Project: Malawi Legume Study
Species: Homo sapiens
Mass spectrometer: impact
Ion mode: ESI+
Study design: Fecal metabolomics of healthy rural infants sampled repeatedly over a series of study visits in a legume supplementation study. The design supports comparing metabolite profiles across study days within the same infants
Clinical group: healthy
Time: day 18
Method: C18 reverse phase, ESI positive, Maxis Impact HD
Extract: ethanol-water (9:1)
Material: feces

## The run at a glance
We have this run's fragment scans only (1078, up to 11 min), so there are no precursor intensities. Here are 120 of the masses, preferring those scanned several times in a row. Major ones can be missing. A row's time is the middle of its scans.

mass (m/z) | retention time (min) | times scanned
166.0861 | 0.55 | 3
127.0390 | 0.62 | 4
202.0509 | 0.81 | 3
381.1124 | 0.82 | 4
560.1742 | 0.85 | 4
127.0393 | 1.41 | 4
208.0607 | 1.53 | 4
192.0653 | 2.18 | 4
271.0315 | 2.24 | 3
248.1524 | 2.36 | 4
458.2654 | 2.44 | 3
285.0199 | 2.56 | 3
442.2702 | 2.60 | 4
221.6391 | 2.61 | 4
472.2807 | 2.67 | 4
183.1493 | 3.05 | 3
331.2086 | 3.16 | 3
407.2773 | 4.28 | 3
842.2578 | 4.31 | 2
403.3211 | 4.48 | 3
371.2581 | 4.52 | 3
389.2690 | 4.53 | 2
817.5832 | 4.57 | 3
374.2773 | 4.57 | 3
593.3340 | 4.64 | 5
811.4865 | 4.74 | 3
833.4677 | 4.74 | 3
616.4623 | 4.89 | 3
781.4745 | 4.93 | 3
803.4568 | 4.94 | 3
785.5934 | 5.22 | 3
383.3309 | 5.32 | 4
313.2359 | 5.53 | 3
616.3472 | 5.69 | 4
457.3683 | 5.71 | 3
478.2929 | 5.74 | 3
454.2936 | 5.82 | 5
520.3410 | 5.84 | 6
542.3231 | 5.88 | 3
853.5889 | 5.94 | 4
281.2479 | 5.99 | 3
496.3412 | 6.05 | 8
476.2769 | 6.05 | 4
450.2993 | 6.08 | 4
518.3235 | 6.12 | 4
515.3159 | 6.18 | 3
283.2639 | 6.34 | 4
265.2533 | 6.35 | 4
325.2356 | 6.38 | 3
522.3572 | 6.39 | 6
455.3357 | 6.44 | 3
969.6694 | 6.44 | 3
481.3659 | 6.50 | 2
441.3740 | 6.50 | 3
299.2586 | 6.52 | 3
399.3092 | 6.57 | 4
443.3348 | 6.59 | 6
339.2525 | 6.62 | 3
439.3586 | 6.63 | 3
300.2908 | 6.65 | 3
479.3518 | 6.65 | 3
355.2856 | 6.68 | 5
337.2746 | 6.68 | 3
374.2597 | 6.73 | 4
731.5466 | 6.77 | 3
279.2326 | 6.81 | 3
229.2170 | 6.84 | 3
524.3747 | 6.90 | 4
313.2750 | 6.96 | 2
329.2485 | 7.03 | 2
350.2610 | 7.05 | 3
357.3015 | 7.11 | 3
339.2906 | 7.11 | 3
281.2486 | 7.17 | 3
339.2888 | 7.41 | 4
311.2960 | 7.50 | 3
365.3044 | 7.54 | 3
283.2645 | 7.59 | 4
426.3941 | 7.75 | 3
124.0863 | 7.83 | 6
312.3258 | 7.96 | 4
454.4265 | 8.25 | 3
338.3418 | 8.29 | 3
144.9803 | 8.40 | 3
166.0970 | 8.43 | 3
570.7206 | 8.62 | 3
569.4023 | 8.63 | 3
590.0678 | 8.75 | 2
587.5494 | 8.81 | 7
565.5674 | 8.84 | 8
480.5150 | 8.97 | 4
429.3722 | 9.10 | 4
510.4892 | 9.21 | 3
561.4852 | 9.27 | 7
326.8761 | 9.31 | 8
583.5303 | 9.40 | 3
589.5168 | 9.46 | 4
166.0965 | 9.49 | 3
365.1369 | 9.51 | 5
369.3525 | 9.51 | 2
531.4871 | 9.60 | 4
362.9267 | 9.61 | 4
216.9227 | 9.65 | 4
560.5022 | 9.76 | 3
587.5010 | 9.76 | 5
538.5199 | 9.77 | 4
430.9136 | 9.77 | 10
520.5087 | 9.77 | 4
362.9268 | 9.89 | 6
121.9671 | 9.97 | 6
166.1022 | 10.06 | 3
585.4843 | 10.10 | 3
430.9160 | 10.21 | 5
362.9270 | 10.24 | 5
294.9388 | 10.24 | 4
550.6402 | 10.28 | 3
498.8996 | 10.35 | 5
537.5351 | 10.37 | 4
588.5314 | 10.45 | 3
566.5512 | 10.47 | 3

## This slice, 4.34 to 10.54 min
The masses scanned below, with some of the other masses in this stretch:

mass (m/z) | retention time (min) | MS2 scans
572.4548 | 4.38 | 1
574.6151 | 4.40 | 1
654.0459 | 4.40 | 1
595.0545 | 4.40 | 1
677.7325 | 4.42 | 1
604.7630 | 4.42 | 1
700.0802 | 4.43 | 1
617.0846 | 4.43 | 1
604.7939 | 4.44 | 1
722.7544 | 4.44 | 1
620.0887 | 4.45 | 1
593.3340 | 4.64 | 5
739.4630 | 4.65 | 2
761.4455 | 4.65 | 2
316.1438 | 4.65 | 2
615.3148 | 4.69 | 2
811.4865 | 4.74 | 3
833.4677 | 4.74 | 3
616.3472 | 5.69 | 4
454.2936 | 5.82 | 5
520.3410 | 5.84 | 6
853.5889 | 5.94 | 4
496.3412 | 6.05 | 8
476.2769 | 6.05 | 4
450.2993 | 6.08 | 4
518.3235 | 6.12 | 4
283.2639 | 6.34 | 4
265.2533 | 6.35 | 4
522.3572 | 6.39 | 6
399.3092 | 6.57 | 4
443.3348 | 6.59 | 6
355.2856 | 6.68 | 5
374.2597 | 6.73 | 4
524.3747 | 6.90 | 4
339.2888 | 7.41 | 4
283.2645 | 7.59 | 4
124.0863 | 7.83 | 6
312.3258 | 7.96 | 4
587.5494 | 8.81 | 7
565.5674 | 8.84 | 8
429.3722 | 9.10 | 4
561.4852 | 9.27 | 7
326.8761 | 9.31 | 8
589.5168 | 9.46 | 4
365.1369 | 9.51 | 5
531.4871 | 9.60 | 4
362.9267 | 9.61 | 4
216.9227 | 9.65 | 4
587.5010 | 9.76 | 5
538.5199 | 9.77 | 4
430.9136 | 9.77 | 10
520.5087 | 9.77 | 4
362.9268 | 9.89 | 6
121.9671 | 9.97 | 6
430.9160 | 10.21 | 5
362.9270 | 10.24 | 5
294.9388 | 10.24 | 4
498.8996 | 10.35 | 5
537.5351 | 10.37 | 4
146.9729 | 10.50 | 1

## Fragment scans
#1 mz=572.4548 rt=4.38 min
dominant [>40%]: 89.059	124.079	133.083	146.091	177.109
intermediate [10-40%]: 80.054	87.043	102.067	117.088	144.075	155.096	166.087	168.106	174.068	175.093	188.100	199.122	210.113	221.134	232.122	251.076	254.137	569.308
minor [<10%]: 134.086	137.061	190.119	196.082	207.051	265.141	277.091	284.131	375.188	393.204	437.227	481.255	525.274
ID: Fragments with one fitting formula: 89.059 C4H9O2+, 87.043 C4H7O2+. Often a marker: 89.059 (polyethylene glycol unit); isomers are possible. No formula scored well. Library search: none.

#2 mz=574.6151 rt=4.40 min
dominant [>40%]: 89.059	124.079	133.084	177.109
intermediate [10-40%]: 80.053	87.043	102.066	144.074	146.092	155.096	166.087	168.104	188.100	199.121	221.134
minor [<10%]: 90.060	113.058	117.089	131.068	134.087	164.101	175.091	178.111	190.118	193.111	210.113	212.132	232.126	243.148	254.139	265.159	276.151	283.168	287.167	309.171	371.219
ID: Fragments with one fitting formula: 146.092 C5H12N3O2+, 89.059 C4H9O2+, 87.043 C4H7O2+. Often a marker: 89.059 (polyethylene glycol unit); isomers are possible. No formula scored well. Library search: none.

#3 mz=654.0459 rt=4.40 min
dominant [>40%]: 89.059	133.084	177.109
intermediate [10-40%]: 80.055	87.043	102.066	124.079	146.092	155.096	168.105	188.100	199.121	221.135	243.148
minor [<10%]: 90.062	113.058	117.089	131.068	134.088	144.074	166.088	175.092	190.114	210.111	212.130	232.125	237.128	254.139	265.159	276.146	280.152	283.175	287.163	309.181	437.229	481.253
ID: Fragments with one fitting formula: 146.092 C5H12N3O2+, 89.059 C4H9O2+, 87.043 C4H7O2+. Often a marker: 89.059 (polyethylene glycol unit); isomers are possible. No formula scored well. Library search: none.

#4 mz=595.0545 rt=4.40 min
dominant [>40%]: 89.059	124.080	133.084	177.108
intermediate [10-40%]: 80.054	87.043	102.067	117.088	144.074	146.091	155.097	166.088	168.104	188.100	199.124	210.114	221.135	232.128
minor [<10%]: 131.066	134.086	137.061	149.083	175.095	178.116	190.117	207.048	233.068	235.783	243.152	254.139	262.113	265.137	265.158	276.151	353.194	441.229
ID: Fragments with one fitting formula: 168.104 C9H14NO2+, 89.059 C4H9O2+. Often a marker: 89.059 (polyethylene glycol unit); isomers are possible. No formula scored well. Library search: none.

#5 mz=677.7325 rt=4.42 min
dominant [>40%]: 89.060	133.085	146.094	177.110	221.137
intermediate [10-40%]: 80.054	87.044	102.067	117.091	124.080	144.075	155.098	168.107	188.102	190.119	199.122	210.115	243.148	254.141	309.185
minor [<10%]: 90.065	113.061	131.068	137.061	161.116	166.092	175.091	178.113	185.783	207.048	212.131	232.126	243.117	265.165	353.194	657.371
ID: Fragments with one fitting formula: 89.060 C4H9O2+, 87.044 C4H7O2+. Often a marker: 89.060 (polyethylene glycol unit); isomers are possible. No formula scored well. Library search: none.

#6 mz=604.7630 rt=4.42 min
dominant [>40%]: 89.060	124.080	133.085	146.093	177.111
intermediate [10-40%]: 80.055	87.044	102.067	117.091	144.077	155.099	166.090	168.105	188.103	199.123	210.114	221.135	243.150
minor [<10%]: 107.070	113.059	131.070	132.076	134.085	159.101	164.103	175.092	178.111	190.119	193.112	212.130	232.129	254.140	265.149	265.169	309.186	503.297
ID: Fragments with one fitting formula: 107.070 C4H11O3+, 89.060 C4H9O2+, 87.044 C4H7O2+. Often a marker: 89.060 (polyethylene glycol unit); isomers are possible. No formula scored well. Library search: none.

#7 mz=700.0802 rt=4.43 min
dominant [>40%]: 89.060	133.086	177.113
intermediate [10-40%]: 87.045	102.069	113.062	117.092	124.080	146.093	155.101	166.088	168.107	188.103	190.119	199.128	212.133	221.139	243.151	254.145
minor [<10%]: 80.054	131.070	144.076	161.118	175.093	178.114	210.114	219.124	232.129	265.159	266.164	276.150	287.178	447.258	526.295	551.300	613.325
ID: Fragments with one fitting formula: 144.076 C5H10N3O2+, 89.060 C4H9O2+, 87.045 C4H7O2+. Often a marker: 89.060 (polyethylene glycol unit); isomers are possible. No formula scored well. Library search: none.

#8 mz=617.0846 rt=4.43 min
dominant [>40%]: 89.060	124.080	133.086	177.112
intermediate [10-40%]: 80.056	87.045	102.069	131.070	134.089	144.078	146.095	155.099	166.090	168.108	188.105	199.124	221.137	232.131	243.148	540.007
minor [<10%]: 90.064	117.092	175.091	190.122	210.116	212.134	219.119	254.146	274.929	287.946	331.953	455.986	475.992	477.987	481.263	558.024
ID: Fragments with one fitting formula: 117.092 C6H13O2+, 89.060 C4H9O2+, 87.045 C4H7O2+. Often a marker: 89.060 (polyethylene glycol unit); isomers are possible. No formula scored well. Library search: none.

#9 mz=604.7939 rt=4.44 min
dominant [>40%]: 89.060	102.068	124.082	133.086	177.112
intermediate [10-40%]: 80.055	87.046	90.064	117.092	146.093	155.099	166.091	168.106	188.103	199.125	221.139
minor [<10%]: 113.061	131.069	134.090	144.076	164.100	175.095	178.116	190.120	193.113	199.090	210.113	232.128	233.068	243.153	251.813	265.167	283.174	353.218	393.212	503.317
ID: Fragments with one fitting formula: 144.076 C5H10N3O2+, 89.060 C4H9O2+, 87.046 C4H7O2+. Often a marker: 89.060 (polyethylene glycol unit); isomers are possible. No formula scored well. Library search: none.

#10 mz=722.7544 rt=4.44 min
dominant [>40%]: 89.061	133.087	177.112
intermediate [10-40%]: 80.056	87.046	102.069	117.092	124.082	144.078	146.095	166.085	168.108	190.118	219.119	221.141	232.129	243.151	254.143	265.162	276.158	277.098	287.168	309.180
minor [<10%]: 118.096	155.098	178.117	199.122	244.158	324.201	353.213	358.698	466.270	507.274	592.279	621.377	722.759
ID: Fragments with one fitting formula: 89.061 C4H9O2+, 87.046 C4H7O2+. Often a marker: 89.061 (polyethylene glycol unit); isomers are possible. No formula scored well. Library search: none.

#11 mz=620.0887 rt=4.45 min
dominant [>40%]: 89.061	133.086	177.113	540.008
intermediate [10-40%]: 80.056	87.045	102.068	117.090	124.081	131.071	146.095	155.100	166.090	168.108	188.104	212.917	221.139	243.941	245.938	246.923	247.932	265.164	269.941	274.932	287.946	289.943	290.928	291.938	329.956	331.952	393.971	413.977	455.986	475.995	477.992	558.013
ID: Fragments with one fitting formula: 89.061 C4H9O2+, 87.045 C4H7O2+. Often a marker: 89.061 (polyethylene glycol unit); isomers are possible. No formula scored well. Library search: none.

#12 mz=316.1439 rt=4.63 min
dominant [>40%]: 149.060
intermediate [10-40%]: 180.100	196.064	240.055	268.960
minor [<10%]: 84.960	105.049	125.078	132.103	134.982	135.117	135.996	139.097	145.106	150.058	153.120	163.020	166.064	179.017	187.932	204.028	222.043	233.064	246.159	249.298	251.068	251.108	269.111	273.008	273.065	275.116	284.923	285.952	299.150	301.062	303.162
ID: Fragments with one fitting formula: 135.117 C10H15+, 132.103 C6H14NO2+. No formula scored well. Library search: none.

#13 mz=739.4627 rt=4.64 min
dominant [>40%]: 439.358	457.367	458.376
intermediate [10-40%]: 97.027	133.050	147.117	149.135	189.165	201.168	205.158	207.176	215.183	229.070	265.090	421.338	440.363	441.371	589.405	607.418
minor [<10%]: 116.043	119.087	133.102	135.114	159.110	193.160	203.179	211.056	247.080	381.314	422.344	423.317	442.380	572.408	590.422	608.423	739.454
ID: Best ion formula, uncertain: C40H67O12+. Confidence 0.87.
Structure candidates for C40H66O12 [M+H]+, most likely first: 0.34 CC1(CO)CC(O)C2(C)CCC3(C)C(=CCC4C5(C)CCC(OC6OCC(O)C(OC7OCC(O)C(O)C7O)C6O)C(C)(CO)C5CCC43C)C2C1; 0.06 CC1(CO)CC(O)C2(C)CCC3(C)C(=CCC4C5(C)CCC(OC6OCC(O)C(O)C6O)C(C)(COC6OCC(O)C(O)C6O)C5CCC43C)C2C1; 0.60 something else
Assigned peaks: 119.087 C9H11+; 133.050 C5H9O4+; 133.102 C10H13+; 147.117 C11H15+; 189.165 C14H21+; 193.160 C13H21O+; 203.179 C15H23+; 205.158 C14H21O+; 207.176 C14H23O+; 229.070 C10H13O6+; 247.080 C10H15O7+; 381.314 C27H41O+; 439.358 C30H47O2+; 441.371 C30H49O2+; 457.367 C30H49O3+; 607.418 C35H59O8+

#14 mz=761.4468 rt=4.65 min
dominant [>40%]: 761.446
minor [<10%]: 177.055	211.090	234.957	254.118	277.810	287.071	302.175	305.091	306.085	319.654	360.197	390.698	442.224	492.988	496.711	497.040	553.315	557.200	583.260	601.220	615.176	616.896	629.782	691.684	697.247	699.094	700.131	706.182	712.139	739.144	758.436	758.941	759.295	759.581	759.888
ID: Ion formula C40H66NaO12+; adduct and structure open. Another ion of the same compound would help confirm this.

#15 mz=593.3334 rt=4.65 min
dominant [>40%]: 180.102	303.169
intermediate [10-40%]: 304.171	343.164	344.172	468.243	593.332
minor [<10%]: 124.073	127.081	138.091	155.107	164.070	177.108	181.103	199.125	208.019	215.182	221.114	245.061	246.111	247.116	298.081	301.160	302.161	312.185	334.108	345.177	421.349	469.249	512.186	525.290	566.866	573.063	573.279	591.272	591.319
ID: [M+H]+ of C33H44N4O6; best candidate, uncertain: Urobilinogen, CCC1=C(C)C(Cc2[nH]c(Cc3[nH]c(CC4NC(=O)C(C)=C4CC)c(C)c3CCC(=O)O)c(CCC(=O)O)c2C)NC1=O. Confidence 0.61.
Structure candidates for C33H44N4O6 [M+H]+, most likely first: 0.61 Urobilinogen, CCC1=C(C)C(Cc2[nH]c(Cc3[nH]c(CC4NC(=O)C(C)=C4CC)c(C)c3CCC(=O)O)c(CCC(=O)O)c2C)NC1=O; 0.06 CCC1=C(C)C(Cc2[nH]c(Cc3[nH]c(CC4NC(=O)C(CC)=C4C)c(C)c3CCC(=O)O)c(CCC(=O)O)c2C)NC1=O; 0.33 something else
Assigned peaks: 164.070 C9H10NO2+; 180.102 C10H14NO2+; 215.182 C16H23+; 593.332 C33H45N4O6+ (precursor)

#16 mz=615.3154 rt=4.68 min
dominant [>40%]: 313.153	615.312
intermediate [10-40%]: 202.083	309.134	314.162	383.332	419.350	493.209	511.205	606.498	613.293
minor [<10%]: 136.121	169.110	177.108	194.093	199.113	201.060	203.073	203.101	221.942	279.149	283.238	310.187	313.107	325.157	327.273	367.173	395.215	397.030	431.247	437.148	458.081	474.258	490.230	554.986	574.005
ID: Comes out with scan 15, and the two masses fit one molecule, C33H44N4O6, as [M+H]+ there and [M+Na]+ here. The ion is then C33H44N4NaO6+.
Structure candidates for C33H44N4O6 [M+Na]+, most likely first: 0.29 Urobilinogen, CCC1=C(C)C(Cc2[nH]c(Cc3[nH]c(CC4NC(=O)C(C)=C4CC)c(C)c3CCC(=O)O)c(CCC(=O)O)c2C)NC1=O; 0.71 something else
Assigned peaks: 169.110 C7H13N4O+; 199.113 C14H15O+; 201.060 C4H10N4NaO4+; 203.101 C6H16N2NaO4+; 490.230 C26H33N3NaO5+; 615.312 C33H44N4NaO6+ (precursor)

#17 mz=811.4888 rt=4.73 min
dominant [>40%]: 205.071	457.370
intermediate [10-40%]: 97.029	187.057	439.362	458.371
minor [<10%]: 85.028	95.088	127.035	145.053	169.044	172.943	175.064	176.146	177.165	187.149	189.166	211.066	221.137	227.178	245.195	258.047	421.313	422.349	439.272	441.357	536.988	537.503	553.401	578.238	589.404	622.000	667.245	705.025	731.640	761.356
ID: Best ion formula, uncertain: C43H71O14+. Confidence 0.55.
Assigned peaks: 85.028 C4H5O2+; 97.029 C5H5O2+; 177.165 C13H21+; 187.149 C14H19+; 205.071 C8H13O6+; 421.313 C29H41O2+; 439.272 C24H39O7+; 439.362 C30H47O2+; 441.357 C26H49O5+; 457.370 C30H49O3+; 537.503 C38H65O+; 553.401 C28H57O10+

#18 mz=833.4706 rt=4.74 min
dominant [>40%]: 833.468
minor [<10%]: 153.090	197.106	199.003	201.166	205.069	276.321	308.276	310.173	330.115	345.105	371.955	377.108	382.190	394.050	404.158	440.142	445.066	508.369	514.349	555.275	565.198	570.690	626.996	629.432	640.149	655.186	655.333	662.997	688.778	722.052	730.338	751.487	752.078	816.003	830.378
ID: Best ion formula, uncertain: C43H70NaO14+. This scan alone may not settle the call.

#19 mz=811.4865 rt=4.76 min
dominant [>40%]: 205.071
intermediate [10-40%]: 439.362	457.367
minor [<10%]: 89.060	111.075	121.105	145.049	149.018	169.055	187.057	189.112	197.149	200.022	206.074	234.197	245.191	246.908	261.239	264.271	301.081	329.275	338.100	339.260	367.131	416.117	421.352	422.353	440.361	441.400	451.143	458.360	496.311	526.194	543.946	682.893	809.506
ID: Best ion formula, uncertain: C43H71O14+. Confidence 0.80.
Assigned peaks: 89.060 C4H9O2+; 145.049 C6H9O4+; 205.071 C8H13O6+; 421.352 C23H49O6+; 439.362 C30H47O2+; 457.367 C30H49O3+

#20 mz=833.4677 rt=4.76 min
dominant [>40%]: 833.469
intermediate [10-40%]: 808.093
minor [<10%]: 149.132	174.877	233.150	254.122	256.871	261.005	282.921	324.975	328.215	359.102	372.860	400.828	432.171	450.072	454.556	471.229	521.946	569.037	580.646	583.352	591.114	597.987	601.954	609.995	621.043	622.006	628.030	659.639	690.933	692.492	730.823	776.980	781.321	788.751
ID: Best ion formula, uncertain: C43H70NaO14+. This scan alone may not settle the call.

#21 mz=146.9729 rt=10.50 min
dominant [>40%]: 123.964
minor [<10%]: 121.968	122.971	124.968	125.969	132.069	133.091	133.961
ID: Reads as inorganic or metal-containing ion. Confidence 0.80.

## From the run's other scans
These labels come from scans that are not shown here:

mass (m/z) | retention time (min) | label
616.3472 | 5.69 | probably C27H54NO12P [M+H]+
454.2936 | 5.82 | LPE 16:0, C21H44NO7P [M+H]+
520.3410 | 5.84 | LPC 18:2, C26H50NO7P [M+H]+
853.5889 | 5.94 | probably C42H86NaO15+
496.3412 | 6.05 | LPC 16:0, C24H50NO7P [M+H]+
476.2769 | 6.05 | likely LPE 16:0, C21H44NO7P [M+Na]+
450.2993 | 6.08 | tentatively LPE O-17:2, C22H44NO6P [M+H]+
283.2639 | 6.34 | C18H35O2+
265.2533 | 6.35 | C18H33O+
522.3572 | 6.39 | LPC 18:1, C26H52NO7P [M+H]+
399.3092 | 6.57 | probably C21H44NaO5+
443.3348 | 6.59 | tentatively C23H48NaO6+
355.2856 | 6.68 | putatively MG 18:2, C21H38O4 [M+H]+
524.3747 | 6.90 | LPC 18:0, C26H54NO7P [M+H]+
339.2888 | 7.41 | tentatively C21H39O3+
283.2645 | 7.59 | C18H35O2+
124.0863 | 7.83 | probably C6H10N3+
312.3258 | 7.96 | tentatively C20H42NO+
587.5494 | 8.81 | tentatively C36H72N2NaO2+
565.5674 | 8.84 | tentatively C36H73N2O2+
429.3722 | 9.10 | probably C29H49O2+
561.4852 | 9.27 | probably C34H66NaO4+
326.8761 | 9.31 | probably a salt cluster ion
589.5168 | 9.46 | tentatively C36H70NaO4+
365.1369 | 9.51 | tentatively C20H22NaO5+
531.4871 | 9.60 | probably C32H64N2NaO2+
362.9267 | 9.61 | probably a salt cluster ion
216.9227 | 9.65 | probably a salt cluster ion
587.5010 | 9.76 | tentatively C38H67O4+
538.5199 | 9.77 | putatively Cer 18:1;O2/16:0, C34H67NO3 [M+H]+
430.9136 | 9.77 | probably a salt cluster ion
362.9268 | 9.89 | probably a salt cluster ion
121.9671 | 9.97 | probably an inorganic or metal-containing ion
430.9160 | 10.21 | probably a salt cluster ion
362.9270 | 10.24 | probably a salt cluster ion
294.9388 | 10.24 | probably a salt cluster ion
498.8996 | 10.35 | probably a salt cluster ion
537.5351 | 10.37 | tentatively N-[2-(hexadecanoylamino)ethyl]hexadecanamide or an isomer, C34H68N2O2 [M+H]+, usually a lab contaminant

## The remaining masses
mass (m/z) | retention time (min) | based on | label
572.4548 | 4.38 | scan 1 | no label
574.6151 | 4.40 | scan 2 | no label
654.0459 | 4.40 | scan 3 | no label
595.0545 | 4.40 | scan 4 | no label
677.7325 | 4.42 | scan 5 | no label
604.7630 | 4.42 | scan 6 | no label
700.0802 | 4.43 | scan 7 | no label
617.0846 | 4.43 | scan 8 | no label
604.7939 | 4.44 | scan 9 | no label
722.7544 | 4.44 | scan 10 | no label
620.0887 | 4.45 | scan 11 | no label
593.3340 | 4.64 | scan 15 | tentatively Urobilinogen, C33H44N4O6 [M+H]+
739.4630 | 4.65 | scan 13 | tentatively C40H67O12+
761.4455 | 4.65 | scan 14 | probably C40H66NaO12+
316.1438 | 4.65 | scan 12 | no label
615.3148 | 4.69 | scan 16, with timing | probably [M+Na]+ of the molecule that gives 593.3340 (tentatively Urobilinogen)
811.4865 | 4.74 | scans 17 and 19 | tentatively C43H71O14+
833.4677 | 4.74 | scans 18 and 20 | tentatively C43H70NaO14+
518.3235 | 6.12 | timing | probably [M+Na]+ of the molecule that gives 496.3412 (LPC 16:0)
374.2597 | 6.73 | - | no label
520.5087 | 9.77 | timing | probably [M+H-H2O]+ of the molecule that gives 538.5199 (putatively Cer 18:1;O2/16:0)
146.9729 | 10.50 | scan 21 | probably an inorganic or metal-containing ion

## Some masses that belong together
- At 4.64 min, 2 masses probably come from one molecule, tentatively Urobilinogen (C33H44N4O6): 593.3340 [M+H]+ and 615.3148 [M+Na]+.
- At 6.05 min, 2 masses probably come from one molecule, LPC 16:0 (C24H50NO7P): 496.3412 [M+H]+ and 518.3235 [M+Na]+.
- At 9.77 min, 2 masses probably come from one molecule, putatively Cer 18:1;O2/16:0 (C34H67NO3): 538.5199 [M+H]+ and 520.5087 [M+H-H2O]+.